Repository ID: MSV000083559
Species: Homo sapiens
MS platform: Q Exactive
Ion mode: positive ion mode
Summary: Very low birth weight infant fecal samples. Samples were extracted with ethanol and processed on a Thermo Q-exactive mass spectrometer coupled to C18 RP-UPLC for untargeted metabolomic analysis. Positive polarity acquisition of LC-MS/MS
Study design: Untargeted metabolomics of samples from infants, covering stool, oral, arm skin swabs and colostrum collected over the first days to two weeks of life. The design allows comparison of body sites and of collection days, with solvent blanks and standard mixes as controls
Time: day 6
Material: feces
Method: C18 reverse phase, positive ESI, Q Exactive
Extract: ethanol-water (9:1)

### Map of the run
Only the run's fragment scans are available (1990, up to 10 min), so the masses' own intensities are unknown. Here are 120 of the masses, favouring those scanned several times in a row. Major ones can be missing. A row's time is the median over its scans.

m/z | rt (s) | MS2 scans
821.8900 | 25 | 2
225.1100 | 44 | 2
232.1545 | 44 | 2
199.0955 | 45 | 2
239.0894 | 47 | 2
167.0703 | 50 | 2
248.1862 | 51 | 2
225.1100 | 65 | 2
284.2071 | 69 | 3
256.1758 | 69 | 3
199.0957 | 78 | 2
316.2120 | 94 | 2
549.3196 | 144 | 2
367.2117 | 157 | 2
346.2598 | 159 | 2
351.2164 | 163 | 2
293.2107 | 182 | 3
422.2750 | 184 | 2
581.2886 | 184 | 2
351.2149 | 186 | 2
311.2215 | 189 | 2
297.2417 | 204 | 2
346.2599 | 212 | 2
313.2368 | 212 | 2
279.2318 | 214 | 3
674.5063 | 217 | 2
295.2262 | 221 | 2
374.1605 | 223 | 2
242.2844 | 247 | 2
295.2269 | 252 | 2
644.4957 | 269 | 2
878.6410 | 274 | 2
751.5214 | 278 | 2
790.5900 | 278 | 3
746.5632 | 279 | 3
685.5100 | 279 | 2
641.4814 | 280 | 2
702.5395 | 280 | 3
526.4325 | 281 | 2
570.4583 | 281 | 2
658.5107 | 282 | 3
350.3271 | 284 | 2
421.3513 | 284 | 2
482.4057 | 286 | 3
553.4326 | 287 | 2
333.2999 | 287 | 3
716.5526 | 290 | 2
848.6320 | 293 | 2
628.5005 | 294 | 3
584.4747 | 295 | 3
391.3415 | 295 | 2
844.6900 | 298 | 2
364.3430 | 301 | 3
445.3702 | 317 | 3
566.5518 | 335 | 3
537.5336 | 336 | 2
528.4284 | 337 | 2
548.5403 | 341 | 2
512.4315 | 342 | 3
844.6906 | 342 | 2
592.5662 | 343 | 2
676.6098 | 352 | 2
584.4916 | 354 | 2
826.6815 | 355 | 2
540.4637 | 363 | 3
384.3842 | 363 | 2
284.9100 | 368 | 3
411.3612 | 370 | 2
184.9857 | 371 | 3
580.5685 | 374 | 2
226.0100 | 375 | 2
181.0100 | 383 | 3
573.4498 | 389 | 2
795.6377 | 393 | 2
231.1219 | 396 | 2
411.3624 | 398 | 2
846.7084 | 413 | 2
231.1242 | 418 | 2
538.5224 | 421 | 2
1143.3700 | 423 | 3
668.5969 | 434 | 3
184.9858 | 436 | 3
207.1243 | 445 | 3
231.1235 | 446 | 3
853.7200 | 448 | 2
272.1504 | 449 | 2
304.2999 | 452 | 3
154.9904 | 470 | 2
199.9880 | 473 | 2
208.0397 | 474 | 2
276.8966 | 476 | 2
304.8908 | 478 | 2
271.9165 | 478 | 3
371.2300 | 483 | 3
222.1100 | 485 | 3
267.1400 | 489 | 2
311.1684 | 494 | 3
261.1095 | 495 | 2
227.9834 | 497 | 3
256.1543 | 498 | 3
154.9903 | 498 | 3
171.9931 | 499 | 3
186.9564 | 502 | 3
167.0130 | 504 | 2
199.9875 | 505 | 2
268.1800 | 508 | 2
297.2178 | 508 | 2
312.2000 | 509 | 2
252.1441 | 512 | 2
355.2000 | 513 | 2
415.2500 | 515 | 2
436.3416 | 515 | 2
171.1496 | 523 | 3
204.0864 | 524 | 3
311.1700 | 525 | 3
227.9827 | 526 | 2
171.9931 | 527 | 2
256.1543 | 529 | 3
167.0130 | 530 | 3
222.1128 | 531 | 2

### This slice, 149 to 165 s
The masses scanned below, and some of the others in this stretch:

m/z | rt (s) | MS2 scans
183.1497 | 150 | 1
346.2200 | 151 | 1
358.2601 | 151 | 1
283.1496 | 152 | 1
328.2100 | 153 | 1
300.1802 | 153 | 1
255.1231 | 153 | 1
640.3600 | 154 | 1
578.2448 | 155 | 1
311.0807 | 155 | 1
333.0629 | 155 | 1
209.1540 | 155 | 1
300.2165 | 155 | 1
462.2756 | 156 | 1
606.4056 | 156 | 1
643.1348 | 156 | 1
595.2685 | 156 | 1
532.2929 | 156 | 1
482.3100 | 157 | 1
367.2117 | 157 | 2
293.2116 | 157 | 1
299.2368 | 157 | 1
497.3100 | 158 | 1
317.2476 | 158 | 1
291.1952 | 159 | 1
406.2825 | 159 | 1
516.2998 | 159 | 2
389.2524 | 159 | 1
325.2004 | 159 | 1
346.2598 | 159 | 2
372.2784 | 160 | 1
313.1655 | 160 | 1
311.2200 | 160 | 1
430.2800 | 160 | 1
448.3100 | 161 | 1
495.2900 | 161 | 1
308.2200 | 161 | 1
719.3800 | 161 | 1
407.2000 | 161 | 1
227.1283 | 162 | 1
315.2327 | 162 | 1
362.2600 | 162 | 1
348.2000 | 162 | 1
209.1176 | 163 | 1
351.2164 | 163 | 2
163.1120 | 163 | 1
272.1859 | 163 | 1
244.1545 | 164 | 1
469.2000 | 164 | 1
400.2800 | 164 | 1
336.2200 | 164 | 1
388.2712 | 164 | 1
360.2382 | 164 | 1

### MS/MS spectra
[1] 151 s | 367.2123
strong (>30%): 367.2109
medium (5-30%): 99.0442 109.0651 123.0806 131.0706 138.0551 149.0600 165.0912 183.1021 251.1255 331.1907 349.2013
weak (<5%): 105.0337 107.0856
Ion formula C20H31O6+; adduct and structure open. (p = 0.96).
Peaks: 99.0442 C5H7O2+ | 105.0337 C7H5O+ | 107.0856 C8H11+ | 109.0651 C7H9O+ | 123.0806 C8H11O+ | 131.0706 C6H11O3+ | 149.0600 C9H9O2+ | 165.0912 C10H13O2+ | 183.1021 C10H15O3+ (loss of C10H16O3) | 331.1907 C20H27O4+ (loss of 2 H2O) | 349.2013 C20H29O5+ (loss of H2O) | 367.2109 precursor

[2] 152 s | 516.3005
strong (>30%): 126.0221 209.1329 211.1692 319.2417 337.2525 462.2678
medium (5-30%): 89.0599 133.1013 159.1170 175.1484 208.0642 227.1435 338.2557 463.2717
Formula C26H45NO7S, ion [M+H]+. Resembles Taurocholic acid (CC(CCC(=O)NCCS(=O)(=O)O)C1CCC2C3C(O)CC4CC(O)CCC4(C)C3CC(O)C12C) but not peak for peak; possibly an isomer. (Steroids and steroid derivatives).
Peaks: 126.0221 C2H8NO3S+ | 133.1013 C10H13+ | 159.1170 C12H15+ | 208.0642 C7H14NO4S+ | 209.1329 C16H17+ | 227.1435 C16H19O+ | 319.2417 C24H31+ | 337.2525 C24H33O+ | 462.2678 C26H40NO4S+ (loss of 3 H2O)

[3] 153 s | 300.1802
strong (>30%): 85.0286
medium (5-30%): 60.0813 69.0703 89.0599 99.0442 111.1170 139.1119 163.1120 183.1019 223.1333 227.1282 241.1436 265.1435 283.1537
acylcarnitine; CAR 8:2;O; C15H25NO5; [M+H]+.
Peaks: 60.0813 C3H10N+ | 69.0703 C5H9+ | 85.0286 C4H5O2+ | 89.0599 C4H9O2+ | 99.0442 C5H7O2+ | 111.1170 C8H15+ (loss of C7H11NO5) | 139.1119 C9H15O+ (loss of C6H11NO4) | 163.1120 C11H15O+ (loss of C4H11NO4) | 183.1019 C10H15O3+ (loss of C5H11NO2) | 223.1333 C13H19O3+ (loss of C2H7NO2) | 227.1282 C12H19O4+ (loss of C3H7NO) | 241.1436 C13H21O4+ (loss of C2H5NO) | 265.1435 C15H21O4+ (loss of H2O + NH3) | 283.1537 C15H23O5+ (loss of NH3)

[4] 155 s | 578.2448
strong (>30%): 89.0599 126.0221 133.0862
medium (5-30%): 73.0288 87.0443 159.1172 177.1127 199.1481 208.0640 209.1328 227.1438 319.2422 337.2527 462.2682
Tentative composition C26H44NO9S2+. (p = 0.77). Class: Steroids and steroid derivatives.
Peaks: 73.0288 C3H5O2+ | 87.0443 C4H7O2+ | 89.0599 C4H9O2+ | 126.0221 C2H8NO3S+ | 133.0862 C6H13O3+ | 159.1172 C12H15+ | 177.1127 C8H17O4+ | 199.1481 C15H19+ | 208.0640 C7H14NO4S+ | 209.1328 C16H17+ | 227.1438 C16H19O+ | 319.2422 C24H31+ | 337.2527 C24H33O+

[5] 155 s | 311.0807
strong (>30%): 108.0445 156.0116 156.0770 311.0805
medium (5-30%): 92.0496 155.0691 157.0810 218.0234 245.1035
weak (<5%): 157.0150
[M+H]+, C12H14N4O4S, COc1cc(NS(=O)(=O)c2ccc(N)cc2)nc(OC)n1, Sulfadimethoxine [level 2] Alternative with the same formula: Sulfadoxine (COc1ncnc(NS(=O)(=O)c2ccc(N)cc2)c1OC). (Benzenoids > Benzene and substituted derivatives).
Peaks: 92.0496 C6H6N+ | 108.0445 C6H6NO+ | 156.0116 C6H6NO2S+ (loss of C6H9N3O2) | 156.0770 C6H10N3O2+ (loss of C6H5NO2S) | 218.0234 C6H8N3O4S+ (loss of C6H7N) | 245.1035 C12H13N4O2+ (loss of H2O2S) | 311.0805 precursor

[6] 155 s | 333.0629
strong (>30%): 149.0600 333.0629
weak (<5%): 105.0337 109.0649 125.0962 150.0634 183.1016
Comes out with scan 5, and together they fit one molecule, C12H14N4O4S, as [M+H]+ there and [M+Na]+ here. Tentatively Sulfadimethoxine, COc1cc(NS(=O)(=O)c2ccc(N)cc2)nc(OC)n1 (C12H14N4O4S, [M+Na]+). (p = 0.53). Class: Benzene and substituted derivatives. Another ion of the same compound would help confirm this.
Peaks: 105.0337 C7H5O+ | 109.0649 C7H9O+ | 125.0962 C8H13O+ | 149.0600 C9H9O2+ (loss of C3H5N4NaO2S) | 333.0629 precursor

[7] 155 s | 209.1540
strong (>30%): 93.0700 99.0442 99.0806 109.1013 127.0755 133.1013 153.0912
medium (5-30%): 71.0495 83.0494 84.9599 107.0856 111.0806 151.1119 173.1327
C13H21O2+; most likely C13H20O2 as [M+H]+. No structure assigned. (p = 0.82).
Peaks: 71.0495 C4H7O+ (loss of C9H14O) | 83.0494 C5H7O+ (loss of C8H14O) | 93.0700 C7H9+ (loss of C6H12O2) | 99.0442 C5H7O2+ (loss of C8H14) | 99.0806 C6H11O+ (loss of C7H10O) | 107.0856 C8H11+ (loss of C5H10O2) | 109.1013 C8H13+ (loss of C5H8O2) | 111.0806 C7H11O+ (loss of C6H10O) | 127.0755 C7H11O2+ (loss of C6H10) | 133.1013 C10H13+ (loss of C3H8O2) | 151.1119 C10H15O+ (loss of C3H6O) | 153.0912 C9H13O2+ (loss of C4H8) | 173.1327 C13H17+ (loss of 2 H2O)

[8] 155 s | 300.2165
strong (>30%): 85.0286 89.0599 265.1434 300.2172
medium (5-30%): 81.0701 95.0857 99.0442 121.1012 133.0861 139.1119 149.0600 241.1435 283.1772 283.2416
Lipid: CAR 9:1 (C16H29NO4, [M+H]+).
Peaks: 81.0701 C6H9+ | 85.0286 C4H5O2+ | 95.0857 C7H11+ | 99.0442 C5H7O2+ | 121.1012 C9H13+ (loss of C7H17NO4) | 139.1119 C9H15O+ (loss of C7H15NO3) | 149.0600 C9H9O2+ | 241.1435 C13H21O4+ (loss of C3H9N) | 300.2172 precursor

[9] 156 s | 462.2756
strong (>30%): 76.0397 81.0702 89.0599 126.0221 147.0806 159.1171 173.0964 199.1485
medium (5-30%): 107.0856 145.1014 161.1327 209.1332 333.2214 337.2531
Fragments with one fitting formula: 161.1327 C12H17+, 159.1171 C12H15+, 145.1014 C11H13+, 107.0856 C8H11+, 89.0599 C4H9O2+, 81.0702 C6H9+, 76.0397 C2H6NO2+.

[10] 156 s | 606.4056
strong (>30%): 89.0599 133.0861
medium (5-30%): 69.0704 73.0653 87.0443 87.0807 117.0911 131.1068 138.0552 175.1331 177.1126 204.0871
C27H60NO13+; most likely C27H56O13 as [M+NH4]+. No structure assigned. (p = 0.97). Class: Organooxygen compounds.
Peaks: 69.0704 C5H9+ | 73.0653 C4H9O+ | 87.0443 C4H7O2+ | 87.0807 C5H11O+ | 89.0599 C4H9O2+ | 117.0911 C6H13O2+ | 131.1068 C7H15O2+ | 133.0861 C6H13O3+ | 175.1331 C9H19O3+ | 177.1126 C8H17O4+ | 204.0871 C8H14NO5+
Structure candidates for C27H56O13 [M+NH4]+, most likely first: CCCOCCOCCOCCOCCOCCOCCOCCOCCOCCOCCOCCOCCO 0.28 | CC(C)OCCOCCOCCOCCOCCOCCOCCOCCOCCOCCOCCOCCO 0.24 | none of these 0.48

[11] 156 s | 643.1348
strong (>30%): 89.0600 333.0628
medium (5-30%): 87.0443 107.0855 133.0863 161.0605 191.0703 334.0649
Appears at about the same time as scan 5, and together they fit one molecule, C12H14N4O4S, as [M+H]+ there and [2M+Na]+ here. Going by this scan only: Formula candidates: C23H31O21+, score 0.25. Fragments with one fitting formula: 107.0855 C8H11+, 89.0600 C4H9O2+, 87.0443 C4H7O2+.

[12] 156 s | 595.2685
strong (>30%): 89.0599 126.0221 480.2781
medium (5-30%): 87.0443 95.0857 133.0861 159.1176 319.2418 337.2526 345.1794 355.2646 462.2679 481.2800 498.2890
Tentative composition C26H47N2O9S2+. Another ion of the same compound would help confirm this. (p = 0.53).
Peaks: 87.0443 C4H7O2+ | 89.0599 C4H9O2+ | 95.0857 C7H11+ | 126.0221 C2H8NO3S+ | 133.0861 C6H13O3+ | 159.1176 C12H15+ | 462.2679 C22H40NO9+ (loss of C4H7NS2) | 498.2890 C26H44NO6S+ (loss of H3NO3S)

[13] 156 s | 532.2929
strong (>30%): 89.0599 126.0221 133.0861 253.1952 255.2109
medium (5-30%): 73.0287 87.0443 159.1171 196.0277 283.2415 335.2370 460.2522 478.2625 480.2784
C26H46NO8S+; most likely C26H45NO8S as [M+H]+. No structure assigned. (p = 0.97). Class: Steroids and steroid derivatives.
Peaks: 73.0287 C3H5O2+ | 87.0443 C4H7O2+ | 89.0599 C4H9O2+ | 126.0221 C2H8NO3S+ | 133.0861 C6H13O3+ | 159.1171 C12H15+ | 196.0277 C5H10NO5S+ | 253.1952 C19H25+ | 255.2109 C19H27+ | 283.2415 C21H31+ | 335.2370 C24H31O+ | 460.2522 C26H38NO4S+ | 478.2625 C26H40NO5S+ (loss of 3 H2O)

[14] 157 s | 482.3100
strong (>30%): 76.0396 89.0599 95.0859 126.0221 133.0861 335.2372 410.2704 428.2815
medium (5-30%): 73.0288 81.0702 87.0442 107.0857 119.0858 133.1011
C26H44NO7+; most likely C26H43NO7 as [M+H]+. No structure assigned. (p = 0.81). Class: Steroids and steroid derivatives.
Peaks: 73.0288 C3H5O2+ | 76.0396 C2H6NO2+ | 81.0702 C6H9+ | 87.0442 C4H7O2+ | 95.0859 C7H11+ | 107.0857 C8H11+ | 119.0858 C9H11+ | 133.1011 C10H13+ | 335.2372 C24H31O+ | 410.2704 C26H36NO3+ | 428.2815 C26H38NO4+ (loss of 3 H2O)

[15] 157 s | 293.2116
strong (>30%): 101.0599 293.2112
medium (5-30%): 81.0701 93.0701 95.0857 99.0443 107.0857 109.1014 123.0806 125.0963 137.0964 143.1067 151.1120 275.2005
Ion formula C18H29O3+; adduct and structure open. (p = 1.00).
Peaks: 81.0701 C6H9+ | 93.0701 C7H9+ | 95.0857 C7H11+ (loss of C11H18O3) | 99.0443 C5H7O2+ (loss of C13H22O) | 101.0599 C5H9O2+ (loss of C13H20O) | 107.0857 C8H11+ (loss of C10H18O3) | 109.1014 C8H13+ (loss of C10H16O3) | 123.0806 C8H11O+ (loss of C10H18O2) | 125.0963 C8H13O+ (loss of C10H16O2) | 137.0964 C9H13O+ (loss of C9H16O2) | 143.1067 C8H15O2+ (loss of C10H14O) | 151.1120 C10H15O+ (loss of C8H14O2) | 275.2005 C18H27O2+ (loss of H2O) | 293.2112 precursor

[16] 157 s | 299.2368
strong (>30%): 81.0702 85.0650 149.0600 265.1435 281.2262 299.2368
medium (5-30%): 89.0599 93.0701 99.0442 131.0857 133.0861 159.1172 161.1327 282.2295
Ion formula C21H31O+; adduct and structure open.

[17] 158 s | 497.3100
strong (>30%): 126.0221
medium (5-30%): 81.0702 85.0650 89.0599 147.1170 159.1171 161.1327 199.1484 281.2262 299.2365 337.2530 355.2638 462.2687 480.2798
C27H45O8+; most likely C27H44O8 as [M+H]+. No structure assigned. (p = 0.76). Class: Steroids and steroid derivatives.
Peaks: 81.0702 C6H9+ | 85.0650 C5H9O+ | 147.1170 C11H15+ | 159.1171 C12H15+ | 161.1327 C12H17+ | 199.1484 C15H19+ | 299.2365 C21H31O+ (loss of C6H14O7) | 337.2530 C24H33O+ | 355.2638 C24H35O2+

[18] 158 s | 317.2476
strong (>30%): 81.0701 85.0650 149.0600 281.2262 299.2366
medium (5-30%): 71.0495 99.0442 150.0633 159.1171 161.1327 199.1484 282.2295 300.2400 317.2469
C21H33O2+; most likely C21H32O2 as [M+H]+. No structure assigned. (p = 0.93).
Peaks: 71.0495 C4H7O+ | 81.0701 C6H9+ | 85.0650 C5H9O+ | 99.0442 C5H7O2+ | 149.0600 C9H9O2+ (loss of C12H24) | 159.1171 C12H15+ (loss of C9H18O2) | 161.1327 C12H17+ (loss of C9H16O2) | 199.1484 C15H19+ (loss of C6H14O2) | 281.2262 C21H29+ (loss of 2 H2O) | 299.2366 C21H31O+ (loss of H2O) | 317.2469 precursor
Structure candidates for C21H32O2 [M+H]+, most likely first: 5beta-pregnan-3,20-dione, CC(=O)C1CCC2C3CCC4CC(=O)CCC4(C)C3CCC12C 0.29 | none of these 0.71

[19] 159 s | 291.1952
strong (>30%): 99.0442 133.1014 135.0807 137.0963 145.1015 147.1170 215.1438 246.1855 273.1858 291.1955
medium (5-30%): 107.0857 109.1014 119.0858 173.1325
Ion formula C18H27O3+; adduct and structure open. (p = 1.00).
Peaks: 99.0442 C5H7O2+ (loss of C13H20O) | 107.0857 C8H11+ (loss of C10H16O3) | 109.1014 C8H13+ (loss of C10H14O3) | 119.0858 C9H11+ (loss of C9H16O3) | 133.1014 C10H13+ (loss of C8H14O3) | 135.0807 C9H11O+ (loss of C9H16O2) | 137.0963 C9H13O+ (loss of C9H14O2) | 145.1015 C11H13+ (loss of C7H14O3) | 147.1170 C11H15+ (loss of C7H12O3) | 173.1325 C13H17+ (loss of C5H10O3) | 215.1438 C15H19O+ (loss of C3H8O2) | 273.1858 C18H25O2+ (loss of H2O) | 291.1955 precursor

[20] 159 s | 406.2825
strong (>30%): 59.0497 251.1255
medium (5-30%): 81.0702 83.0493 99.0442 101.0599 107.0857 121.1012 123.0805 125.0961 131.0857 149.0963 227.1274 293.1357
Tentative composition C20H40NO7+. This scan alone may not settle the call. (p = 0.71).
Peaks: 59.0497 C3H7O+ | 81.0702 C6H9+ | 83.0493 C5H7O+ | 99.0442 C5H7O2+ | 101.0599 C5H9O2+ | 107.0857 C8H11+ | 121.1012 C9H13+ | 123.0805 C8H11O+ | 125.0961 C8H13O+ | 131.0857 C10H11+ | 149.0963 C10H13O+

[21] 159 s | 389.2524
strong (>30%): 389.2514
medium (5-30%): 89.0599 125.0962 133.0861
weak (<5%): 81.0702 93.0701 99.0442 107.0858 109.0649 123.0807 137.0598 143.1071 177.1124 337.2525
Formula candidates: C20H37O7+, score 0.46. Fragments with one fitting formula: 107.0858 C8H11+, 93.0701 C7H9+, 89.0599 C4H9O2+, 81.0702 C6H9+.

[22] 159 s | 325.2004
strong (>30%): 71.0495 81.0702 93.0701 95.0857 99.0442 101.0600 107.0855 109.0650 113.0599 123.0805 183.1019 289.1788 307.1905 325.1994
C18H29O5+; most likely C18H28O5 as [M+H]+. No structure assigned. (p = 0.75).
Peaks: 71.0495 C4H7O+ | 81.0702 C6H9+ | 93.0701 C7H9+ | 95.0857 C7H11+ | 99.0442 C5H7O2+ | 101.0600 C5H9O2+ | 107.0855 C8H11+ | 109.0650 C7H9O+ | 113.0599 C6H9O2+ | 123.0805 C8H11O+ | 183.1019 C10H15O3+ (loss of C8H14O2) | 289.1788 C18H25O3+ (loss of 2 H2O) | 307.1905 C18H27O4+ (loss of H2O) | 325.1994 precursor
Structure candidates for C18H28O5 [M+H]+, most likely first: CC12CC3OCCCC3OC1CC1OC3CCCOC3CC1O2 0.08 | CC12CC3OC4CCCOC4CC3OC1CC1OCCCC1O2 0.05 | none of these 0.87

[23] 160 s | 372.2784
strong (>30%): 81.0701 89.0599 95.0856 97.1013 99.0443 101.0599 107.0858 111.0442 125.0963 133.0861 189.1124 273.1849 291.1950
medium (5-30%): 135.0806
Fragments with one fitting formula: 107.0858 C8H11+, 97.1013 C7H13+, 95.0856 C7H11+, 89.0599 C4H9O2+, 81.0701 C6H9+.

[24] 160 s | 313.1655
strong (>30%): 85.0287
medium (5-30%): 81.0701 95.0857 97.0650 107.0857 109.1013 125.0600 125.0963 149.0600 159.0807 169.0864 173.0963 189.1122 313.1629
C16H25O6+; most likely C16H24O6 as [M+H]+. No structure assigned. (p = 0.85).
Peaks: 81.0701 C6H9+ | 85.0287 C4H5O2+ | 95.0857 C7H11+ | 97.0650 C6H9O+ | 107.0857 C8H11+ | 109.1013 C8H13+ | 125.0600 C7H9O2+ (loss of C9H16O4) | 125.0963 C8H13O+ (loss of C8H12O5) | 149.0600 C9H9O2+ (loss of C7H16O4) | 159.0807 C11H11O+ | 169.0864 C9H13O3+ (loss of C7H12O3) | 189.1122 C9H17O4+ (loss of C7H8O2) | 313.1629 precursor

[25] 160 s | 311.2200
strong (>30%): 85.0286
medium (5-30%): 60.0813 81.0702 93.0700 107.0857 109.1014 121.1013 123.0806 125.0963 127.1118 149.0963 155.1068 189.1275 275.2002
Ion formula C18H31O4+; adduct and structure open. (p = 0.99).
Peaks: 81.0702 C6H9+ | 85.0286 C4H5O2+ | 93.0700 C7H9+ | 107.0857 C8H11+ | 109.1014 C8H13+ | 121.1013 C9H13+ (loss of C9H18O4) | 123.0806 C8H11O+ (loss of C10H20O3) | 125.0963 C8H13O+ (loss of C10H18O3) | 127.1118 C8H15O+ (loss of C10H16O3) | 149.0963 C10H13O+ (loss of C8H18O3) | 155.1068 C9H15O2+ (loss of C9H16O2) | 275.2002 C18H27O2+ (loss of 2 H2O)

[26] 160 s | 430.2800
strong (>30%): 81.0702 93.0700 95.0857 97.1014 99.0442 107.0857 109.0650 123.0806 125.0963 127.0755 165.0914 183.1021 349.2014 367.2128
C22H40NO7+; most likely C22H36O7 as [M+NH4]+. No structure assigned. (p = 0.89).
Peaks: 81.0702 C6H9+ | 93.0700 C7H9+ | 95.0857 C7H11+ | 97.1014 C7H13+ | 99.0442 C5H7O2+ | 107.0857 C8H11+ | 109.0650 C7H9O+ | 123.0806 C8H11O+ | 125.0963 C8H13O+ | 127.0755 C7H11O2+ | 165.0914 C10H13O2+ | 183.1021 C10H15O3+ | 349.2014 C20H29O5+ | 367.2128 C20H31O6+

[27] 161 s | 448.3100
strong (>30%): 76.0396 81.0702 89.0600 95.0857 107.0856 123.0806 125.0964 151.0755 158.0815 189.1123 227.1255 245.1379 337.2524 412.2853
Fragments with one fitting formula: 107.0856 C8H11+, 95.0857 C7H11+, 89.0600 C4H9O2+, 81.0702 C6H9+, 76.0396 C2H6NO2+.

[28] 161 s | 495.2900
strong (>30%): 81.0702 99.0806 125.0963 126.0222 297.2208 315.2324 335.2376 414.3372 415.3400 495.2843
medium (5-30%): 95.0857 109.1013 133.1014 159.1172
Fragments with one fitting formula: 159.1172 C12H15+, 133.1014 C10H13+, 109.1013 C8H13+, 95.0857 C7H11+, 81.0702 C6H9+.

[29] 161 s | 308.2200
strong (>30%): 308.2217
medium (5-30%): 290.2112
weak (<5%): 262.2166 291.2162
C18H30NO3+; most likely C18H29NO3 as [M+H]+. No structure assigned. (p = 0.99).
Peaks: 262.2166 C17H28NO+ (loss of CH2O2) | 290.2112 C18H28NO2+ (loss of H2O) | 308.2217 precursor
Structure candidates for C18H29NO3 [M+H]+, most likely first: 1-hydroxy-12-(5-hydroxy-6-methylpyridin-2-yl)dodecan-6-one, Cc1nc(CCCCCCC(=O)CCCCCO)ccc1O 0.06 | 12-(4-hydroxyanilino)dodecanoic acid, O=C(O)CCCCCCCCCCCNc1ccc(O)cc1 0.04 | O=C(O)CC1(CN2CC3(CCCCC3)CC2=O)CCCCC1 0.03 | none of these 0.87

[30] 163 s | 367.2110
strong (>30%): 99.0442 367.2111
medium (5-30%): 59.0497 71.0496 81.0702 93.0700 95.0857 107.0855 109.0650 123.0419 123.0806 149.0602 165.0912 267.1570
C20H31O6+; most likely C20H30O6 as [M+H]+. No structure assigned. This scan alone may not settle the call. (p = 0.78).
Peaks: 59.0497 C3H7O+ | 71.0496 C4H7O+ | 81.0702 C6H9+ | 93.0700 C7H9+ | 95.0857 C7H11+ | 99.0442 C5H7O2+ | 107.0855 C8H11+ | 109.0650 C7H9O+ | 123.0806 C8H11O+ | 149.0602 C9H9O2+ | 165.0912 C10H13O2+ | 367.2111 precursor

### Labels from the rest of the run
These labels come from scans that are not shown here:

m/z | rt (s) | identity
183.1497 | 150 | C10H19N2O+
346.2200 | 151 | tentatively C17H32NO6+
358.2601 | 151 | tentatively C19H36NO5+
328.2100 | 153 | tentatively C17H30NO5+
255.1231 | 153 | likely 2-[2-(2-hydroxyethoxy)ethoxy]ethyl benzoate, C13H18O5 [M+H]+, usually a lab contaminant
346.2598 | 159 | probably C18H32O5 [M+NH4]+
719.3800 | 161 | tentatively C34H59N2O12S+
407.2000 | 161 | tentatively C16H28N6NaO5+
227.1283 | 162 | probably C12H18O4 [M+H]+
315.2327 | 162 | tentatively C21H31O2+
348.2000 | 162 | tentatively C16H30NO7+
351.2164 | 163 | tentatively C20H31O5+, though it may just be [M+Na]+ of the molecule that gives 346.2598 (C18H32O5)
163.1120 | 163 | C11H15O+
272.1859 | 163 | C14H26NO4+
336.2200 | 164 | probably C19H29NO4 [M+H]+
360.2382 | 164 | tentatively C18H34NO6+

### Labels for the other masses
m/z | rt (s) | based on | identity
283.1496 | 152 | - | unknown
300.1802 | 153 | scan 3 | CAR 8:2;O, C15H25NO5 [M+H]+
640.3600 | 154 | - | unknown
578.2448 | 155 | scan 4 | tentatively C26H44NO9S2+
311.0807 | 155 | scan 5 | putatively Sulfadimethoxine or an isomer, C12H14N4O4S [M+H]+, often an added standard
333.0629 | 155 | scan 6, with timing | probably [M+Na]+ of the molecule that gives 311.0807 (putatively Sulfadimethoxine or an isomer), often an added standard
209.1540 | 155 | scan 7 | probably C13H20O2 [M+H]+
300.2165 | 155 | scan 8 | CAR 9:1, C16H29NO4 [M+H]+
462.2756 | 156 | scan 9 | unknown
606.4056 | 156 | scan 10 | probably C27H56O13 [M+NH4]+
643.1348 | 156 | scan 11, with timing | probably [2M+Na]+ of the molecule that gives 311.0807 (putatively Sulfadimethoxine or an isomer), often an added standard
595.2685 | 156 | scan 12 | tentatively C26H47N2O9S2+
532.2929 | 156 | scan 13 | probably C26H45NO8S [M+H]+
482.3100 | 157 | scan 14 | probably C26H43NO7 [M+H]+
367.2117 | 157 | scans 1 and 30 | probably C20H30O6 [M+H]+
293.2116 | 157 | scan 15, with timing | probably [M+H-2H2O]+ of the molecule that gives 346.2598 (C18H32O5)
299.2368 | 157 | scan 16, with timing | probably [M+H-H2O]+ of the molecule that gives 317.2476 (C21H32O2)
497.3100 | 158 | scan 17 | probably C27H44O8 [M+H]+
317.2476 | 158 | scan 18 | probably C21H32O2 [M+H]+
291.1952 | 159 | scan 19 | C18H27O3+
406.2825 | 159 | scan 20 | tentatively C20H40NO7+
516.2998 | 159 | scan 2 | tentatively Taurocholic acid or an isomer, C26H45NO7S [M+H]+
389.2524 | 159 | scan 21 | unknown
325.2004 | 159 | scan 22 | probably C18H28O5 [M+H]+
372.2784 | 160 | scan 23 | unknown
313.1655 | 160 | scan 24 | probably C16H24O6 [M+H]+
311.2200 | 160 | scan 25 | C18H31O4+
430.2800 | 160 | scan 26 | probably C22H36O7 [M+NH4]+
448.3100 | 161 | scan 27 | unknown
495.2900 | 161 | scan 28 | unknown
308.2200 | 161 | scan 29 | probably C18H29NO3 [M+H]+
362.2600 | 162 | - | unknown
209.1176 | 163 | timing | probably [M+H-H2O]+ of the molecule that gives 227.1283 (C12H18O4)
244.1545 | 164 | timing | probably [M+NH4]+ of the molecule that gives 227.1283 (C12H18O4)
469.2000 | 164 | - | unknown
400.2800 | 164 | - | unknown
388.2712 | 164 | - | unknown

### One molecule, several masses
- At 155 s, 3 masses probably come from one molecule, putatively Sulfadimethoxine or an isomer (C12H14N4O4S), often an added standard: 311.0807 [M+H]+, 333.0629 [M+Na]+ and 643.1348 [2M+Na]+.
- At 158 s, 2 masses probably come from one molecule, C21H32O2: 317.2476 [M+H]+ and 299.2368 [M+H-H2O]+.
- At 159 s, 2 masses probably come from one molecule, C18H32O5: 346.2598 [M+NH4]+ and 293.2116 [M+H-2H2O]+.
- At 162 s, 3 masses probably come from one molecule, C12H18O4: 227.1283 [M+H]+, 244.1545 [M+NH4]+ and 209.1176 [M+H-H2O]+.